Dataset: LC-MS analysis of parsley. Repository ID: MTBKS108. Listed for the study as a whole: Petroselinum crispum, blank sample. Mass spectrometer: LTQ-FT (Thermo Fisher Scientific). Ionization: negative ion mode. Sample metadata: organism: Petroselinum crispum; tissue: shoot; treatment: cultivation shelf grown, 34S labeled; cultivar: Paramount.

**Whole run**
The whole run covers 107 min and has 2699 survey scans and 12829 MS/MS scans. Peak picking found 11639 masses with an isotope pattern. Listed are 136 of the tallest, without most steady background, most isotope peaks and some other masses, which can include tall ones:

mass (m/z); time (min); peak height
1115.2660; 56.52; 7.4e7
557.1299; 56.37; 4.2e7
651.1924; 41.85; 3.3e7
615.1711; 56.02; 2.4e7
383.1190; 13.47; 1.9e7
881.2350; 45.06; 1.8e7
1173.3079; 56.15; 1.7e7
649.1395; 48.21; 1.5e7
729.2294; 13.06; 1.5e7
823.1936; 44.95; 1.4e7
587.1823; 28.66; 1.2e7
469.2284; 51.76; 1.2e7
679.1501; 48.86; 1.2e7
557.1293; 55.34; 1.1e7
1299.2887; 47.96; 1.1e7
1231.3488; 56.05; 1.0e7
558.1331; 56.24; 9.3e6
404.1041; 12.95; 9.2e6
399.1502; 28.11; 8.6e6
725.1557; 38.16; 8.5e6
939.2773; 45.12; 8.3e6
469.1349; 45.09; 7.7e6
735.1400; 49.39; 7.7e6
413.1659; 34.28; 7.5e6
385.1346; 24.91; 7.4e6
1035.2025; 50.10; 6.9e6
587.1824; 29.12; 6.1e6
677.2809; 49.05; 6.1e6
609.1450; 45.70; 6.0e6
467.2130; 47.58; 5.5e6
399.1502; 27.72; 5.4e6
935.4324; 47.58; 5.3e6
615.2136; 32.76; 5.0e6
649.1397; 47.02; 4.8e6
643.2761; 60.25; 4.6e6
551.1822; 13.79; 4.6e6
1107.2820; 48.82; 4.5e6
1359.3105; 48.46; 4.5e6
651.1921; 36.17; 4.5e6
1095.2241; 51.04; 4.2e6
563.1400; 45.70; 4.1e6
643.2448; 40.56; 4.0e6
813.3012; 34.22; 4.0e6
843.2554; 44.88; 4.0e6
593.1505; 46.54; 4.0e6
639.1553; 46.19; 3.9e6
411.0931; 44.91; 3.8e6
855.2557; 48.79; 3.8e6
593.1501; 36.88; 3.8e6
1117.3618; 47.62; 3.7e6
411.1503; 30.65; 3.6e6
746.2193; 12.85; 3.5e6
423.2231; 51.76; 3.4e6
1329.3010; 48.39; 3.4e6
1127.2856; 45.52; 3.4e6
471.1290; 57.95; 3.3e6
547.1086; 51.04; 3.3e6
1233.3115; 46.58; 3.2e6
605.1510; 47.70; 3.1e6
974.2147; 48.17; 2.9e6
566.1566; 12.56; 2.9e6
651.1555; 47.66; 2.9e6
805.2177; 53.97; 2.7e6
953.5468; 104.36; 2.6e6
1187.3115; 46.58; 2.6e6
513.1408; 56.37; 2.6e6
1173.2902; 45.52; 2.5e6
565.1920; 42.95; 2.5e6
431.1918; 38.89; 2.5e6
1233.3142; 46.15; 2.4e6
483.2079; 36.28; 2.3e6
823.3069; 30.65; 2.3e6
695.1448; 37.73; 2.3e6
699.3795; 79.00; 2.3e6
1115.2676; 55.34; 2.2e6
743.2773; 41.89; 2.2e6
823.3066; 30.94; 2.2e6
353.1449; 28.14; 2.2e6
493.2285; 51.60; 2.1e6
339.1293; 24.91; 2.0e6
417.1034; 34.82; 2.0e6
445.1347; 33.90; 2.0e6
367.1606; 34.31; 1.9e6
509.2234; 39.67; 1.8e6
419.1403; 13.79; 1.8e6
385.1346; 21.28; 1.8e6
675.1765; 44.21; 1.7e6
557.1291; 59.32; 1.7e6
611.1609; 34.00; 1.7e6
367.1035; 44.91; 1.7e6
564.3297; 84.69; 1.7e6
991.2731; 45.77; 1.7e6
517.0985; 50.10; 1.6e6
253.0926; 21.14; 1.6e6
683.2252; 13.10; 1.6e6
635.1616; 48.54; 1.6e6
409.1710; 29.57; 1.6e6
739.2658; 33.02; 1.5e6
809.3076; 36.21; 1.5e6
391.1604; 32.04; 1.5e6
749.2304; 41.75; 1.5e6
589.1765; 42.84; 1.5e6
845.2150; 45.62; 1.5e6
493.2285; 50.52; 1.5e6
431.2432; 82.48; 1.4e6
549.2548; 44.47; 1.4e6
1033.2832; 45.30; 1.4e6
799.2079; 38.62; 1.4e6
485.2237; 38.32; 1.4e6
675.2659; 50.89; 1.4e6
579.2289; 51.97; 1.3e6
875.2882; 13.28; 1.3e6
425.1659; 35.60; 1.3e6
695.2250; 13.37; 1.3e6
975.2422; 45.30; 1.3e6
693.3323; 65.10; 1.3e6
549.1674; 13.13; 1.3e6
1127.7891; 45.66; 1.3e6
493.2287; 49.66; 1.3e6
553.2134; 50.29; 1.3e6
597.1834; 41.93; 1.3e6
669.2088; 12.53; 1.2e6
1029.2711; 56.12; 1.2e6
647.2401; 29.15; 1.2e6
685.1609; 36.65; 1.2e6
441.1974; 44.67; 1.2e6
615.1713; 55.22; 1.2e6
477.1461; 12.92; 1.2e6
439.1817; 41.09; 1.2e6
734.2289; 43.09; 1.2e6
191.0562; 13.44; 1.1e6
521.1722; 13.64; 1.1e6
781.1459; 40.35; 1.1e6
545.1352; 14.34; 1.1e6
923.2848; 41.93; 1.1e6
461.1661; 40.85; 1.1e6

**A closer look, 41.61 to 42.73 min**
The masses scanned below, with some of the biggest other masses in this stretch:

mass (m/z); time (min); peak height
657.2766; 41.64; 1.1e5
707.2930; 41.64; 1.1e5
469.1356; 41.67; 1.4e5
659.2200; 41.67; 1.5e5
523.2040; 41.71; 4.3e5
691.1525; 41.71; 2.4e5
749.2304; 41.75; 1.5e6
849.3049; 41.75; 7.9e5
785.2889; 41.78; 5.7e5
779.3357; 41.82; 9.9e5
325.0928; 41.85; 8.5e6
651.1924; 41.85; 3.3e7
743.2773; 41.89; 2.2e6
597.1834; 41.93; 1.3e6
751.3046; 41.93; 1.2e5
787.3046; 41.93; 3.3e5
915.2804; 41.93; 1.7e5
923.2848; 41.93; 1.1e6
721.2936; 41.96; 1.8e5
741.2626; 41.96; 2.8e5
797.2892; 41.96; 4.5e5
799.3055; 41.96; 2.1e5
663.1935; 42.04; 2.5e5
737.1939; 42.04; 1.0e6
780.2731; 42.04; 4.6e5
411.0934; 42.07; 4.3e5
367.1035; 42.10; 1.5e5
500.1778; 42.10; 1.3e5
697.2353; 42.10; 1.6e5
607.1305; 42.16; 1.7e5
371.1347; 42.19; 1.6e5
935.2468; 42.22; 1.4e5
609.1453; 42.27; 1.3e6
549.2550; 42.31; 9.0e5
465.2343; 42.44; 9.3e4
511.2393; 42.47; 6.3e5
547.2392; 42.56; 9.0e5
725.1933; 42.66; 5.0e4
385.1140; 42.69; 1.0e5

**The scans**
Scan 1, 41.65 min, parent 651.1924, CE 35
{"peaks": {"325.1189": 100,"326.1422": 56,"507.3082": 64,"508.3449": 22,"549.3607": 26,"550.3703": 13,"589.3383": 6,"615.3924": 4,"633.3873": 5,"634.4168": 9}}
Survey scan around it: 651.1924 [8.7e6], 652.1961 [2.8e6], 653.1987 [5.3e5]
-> Ion formula probably C30H35O16-. This scan alone may not settle the call. Much of the strong signal is not assigned to this ion.

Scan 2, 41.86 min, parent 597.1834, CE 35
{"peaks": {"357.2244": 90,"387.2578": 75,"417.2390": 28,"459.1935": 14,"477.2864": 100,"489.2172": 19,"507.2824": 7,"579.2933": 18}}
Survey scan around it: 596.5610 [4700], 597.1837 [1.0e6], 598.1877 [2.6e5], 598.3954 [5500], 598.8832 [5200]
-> Ion formula probably C27H33O15-. This scan alone may not settle the call. Much of the strong signal is not assigned to this ion.

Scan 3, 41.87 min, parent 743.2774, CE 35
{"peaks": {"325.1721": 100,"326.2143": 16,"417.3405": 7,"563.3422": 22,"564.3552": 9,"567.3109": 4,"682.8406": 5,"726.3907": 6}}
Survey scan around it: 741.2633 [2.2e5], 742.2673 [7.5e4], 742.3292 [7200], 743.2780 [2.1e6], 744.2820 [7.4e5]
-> Ion formula probably C34H47O18-. This scan alone may not settle the call. Much of the strong signal is not assigned to this ion.

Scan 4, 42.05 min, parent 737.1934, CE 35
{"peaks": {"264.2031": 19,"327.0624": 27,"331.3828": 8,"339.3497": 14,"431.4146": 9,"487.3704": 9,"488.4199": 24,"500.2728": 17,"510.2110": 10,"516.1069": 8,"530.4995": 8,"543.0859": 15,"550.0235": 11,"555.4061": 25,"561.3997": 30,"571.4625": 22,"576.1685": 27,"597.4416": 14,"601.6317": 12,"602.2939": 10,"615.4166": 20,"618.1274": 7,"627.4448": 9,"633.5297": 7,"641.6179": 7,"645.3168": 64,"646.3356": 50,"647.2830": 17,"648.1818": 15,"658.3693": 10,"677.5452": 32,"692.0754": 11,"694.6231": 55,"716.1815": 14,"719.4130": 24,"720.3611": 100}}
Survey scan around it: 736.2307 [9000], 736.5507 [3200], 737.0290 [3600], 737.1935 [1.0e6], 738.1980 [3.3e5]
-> Ion formula probably C33H37O19-. Much of the strong signal is not assigned to this ion.

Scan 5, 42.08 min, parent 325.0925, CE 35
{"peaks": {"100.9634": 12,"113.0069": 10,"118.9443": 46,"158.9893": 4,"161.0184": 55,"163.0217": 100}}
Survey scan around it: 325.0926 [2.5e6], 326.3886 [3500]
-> Ion formula probably C15H17O8-. Another ion of the same compound would help confirm this. Much of the strong signal is not assigned to this ion.

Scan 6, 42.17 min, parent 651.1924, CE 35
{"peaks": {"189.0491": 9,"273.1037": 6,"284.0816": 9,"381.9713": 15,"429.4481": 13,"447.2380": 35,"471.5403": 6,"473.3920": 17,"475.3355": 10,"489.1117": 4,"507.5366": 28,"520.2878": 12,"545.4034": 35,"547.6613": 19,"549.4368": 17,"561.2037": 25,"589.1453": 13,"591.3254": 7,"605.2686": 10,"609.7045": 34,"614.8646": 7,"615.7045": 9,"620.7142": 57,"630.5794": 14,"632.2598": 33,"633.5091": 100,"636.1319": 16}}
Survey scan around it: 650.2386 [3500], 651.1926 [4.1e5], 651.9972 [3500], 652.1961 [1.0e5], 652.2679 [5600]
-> Ion formula probably C30H35O16-. Much of the strong signal is not assigned to this ion.

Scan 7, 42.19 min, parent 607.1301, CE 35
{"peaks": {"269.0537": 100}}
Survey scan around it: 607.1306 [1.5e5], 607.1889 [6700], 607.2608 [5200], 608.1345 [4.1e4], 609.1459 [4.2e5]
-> Ion formula probably C27H27O16-. This scan alone may not settle the call.

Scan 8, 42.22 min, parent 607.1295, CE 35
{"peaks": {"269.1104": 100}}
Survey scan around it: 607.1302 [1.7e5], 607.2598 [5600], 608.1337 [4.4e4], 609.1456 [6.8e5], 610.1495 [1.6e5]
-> Ion formula probably C27H27O16-. This scan alone may not settle the call. Much of the strong signal is not assigned to this ion.

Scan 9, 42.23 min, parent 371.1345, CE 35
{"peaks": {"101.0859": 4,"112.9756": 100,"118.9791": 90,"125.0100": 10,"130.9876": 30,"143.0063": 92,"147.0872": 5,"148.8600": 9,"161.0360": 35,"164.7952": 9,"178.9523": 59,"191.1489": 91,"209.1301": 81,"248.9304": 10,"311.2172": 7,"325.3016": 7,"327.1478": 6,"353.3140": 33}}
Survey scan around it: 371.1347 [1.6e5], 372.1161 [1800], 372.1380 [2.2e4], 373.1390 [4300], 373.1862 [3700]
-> Ion formula probably C17H23O9-. This scan alone may not settle the call. Much of the strong signal is not assigned to this ion.

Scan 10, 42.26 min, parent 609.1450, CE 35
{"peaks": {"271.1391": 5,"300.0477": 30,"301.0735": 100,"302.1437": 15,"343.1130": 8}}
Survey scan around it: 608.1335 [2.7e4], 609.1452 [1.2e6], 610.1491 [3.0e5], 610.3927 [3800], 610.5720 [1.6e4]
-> The ion is C27H29O16-. This scan alone may not settle the call.

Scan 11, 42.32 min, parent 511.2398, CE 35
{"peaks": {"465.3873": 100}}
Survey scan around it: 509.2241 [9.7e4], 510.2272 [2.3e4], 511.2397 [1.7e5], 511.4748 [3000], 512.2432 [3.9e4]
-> The ion is C22H39O13-. This scan alone may not settle the call. Much of the strong signal is not assigned to this ion.

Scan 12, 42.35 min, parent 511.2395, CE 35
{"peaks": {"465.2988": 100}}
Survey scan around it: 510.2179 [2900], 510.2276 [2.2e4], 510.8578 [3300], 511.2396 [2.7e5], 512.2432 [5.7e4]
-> The ion is C22H39O13-. This scan alone may not settle the call. Much of the strong signal is not assigned to this ion.

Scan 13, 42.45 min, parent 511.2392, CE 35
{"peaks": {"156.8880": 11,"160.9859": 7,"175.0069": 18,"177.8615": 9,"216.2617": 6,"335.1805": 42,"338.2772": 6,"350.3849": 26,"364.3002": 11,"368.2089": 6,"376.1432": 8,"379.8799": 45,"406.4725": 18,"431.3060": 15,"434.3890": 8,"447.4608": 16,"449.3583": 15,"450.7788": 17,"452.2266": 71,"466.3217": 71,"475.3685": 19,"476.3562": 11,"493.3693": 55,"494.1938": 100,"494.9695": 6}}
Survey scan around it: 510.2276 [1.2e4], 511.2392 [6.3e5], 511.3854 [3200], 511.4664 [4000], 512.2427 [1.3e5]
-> The ion is C22H39O13-. This scan alone may not settle the call. Much of the strong signal is not assigned to this ion.

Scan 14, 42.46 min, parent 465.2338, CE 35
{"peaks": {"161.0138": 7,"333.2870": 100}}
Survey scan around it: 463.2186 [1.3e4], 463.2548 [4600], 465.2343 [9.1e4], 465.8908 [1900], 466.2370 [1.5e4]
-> Ion formula probably C21H37O11-. Another ion of the same compound would help confirm this. Much of the strong signal is not assigned to this ion.

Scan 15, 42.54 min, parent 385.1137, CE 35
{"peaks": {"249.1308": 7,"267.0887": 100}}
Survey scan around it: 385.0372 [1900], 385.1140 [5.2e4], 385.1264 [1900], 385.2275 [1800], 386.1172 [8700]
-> Ion formula probably C17H21O10-. This scan alone may not settle the call.

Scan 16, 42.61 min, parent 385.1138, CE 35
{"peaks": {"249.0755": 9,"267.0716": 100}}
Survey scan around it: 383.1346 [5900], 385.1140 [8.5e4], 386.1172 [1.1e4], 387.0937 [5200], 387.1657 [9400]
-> Ion formula probably C17H21O10-. This scan alone may not settle the call. Confidence 0.86.
Annotated peaks:
- 267.0716 = C9H15O9-

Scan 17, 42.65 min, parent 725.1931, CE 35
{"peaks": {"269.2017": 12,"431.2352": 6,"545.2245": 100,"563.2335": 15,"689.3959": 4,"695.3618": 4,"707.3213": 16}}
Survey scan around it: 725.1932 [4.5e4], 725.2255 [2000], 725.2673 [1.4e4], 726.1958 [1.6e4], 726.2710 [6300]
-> Ion formula probably C32H37O19-. Another ion of the same compound would help confirm this. Much of the strong signal is not assigned to this ion.

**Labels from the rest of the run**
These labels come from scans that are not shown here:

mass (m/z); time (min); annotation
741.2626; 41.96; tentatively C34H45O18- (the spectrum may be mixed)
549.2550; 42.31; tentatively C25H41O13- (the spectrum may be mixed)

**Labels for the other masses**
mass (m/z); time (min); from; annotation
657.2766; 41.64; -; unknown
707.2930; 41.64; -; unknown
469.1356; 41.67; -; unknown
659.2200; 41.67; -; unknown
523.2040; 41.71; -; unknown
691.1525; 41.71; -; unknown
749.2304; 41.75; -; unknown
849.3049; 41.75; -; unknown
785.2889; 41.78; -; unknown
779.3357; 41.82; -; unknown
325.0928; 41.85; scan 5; tentatively C15H17O8- (the spectrum may be mixed)
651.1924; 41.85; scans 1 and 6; tentatively C30H35O16- (the spectrum may be mixed)
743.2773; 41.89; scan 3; tentatively C34H47O18- (the spectrum may be mixed)
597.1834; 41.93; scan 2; tentatively C27H33O15- (the spectrum may be mixed)
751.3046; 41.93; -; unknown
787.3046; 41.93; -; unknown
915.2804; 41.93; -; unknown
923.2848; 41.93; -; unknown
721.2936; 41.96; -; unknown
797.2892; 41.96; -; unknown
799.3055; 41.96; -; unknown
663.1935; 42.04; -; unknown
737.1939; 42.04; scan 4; tentatively C33H37O19- (the spectrum may be mixed)
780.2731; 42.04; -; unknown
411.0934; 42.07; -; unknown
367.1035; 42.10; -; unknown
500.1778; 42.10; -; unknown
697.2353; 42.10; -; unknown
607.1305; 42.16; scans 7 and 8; tentatively C27H27O16-
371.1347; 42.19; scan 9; tentatively C17H23O9- (the spectrum may be mixed)
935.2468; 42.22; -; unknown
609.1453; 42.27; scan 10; probably C27H29O16-
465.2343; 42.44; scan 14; tentatively C21H37O11- (the spectrum may be mixed)
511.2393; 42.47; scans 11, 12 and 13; probably C22H39O13- (the spectrum may be mixed)
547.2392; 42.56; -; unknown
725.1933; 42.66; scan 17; tentatively C32H37O19- (the spectrum may be mixed)
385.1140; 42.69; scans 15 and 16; tentatively C17H21O10-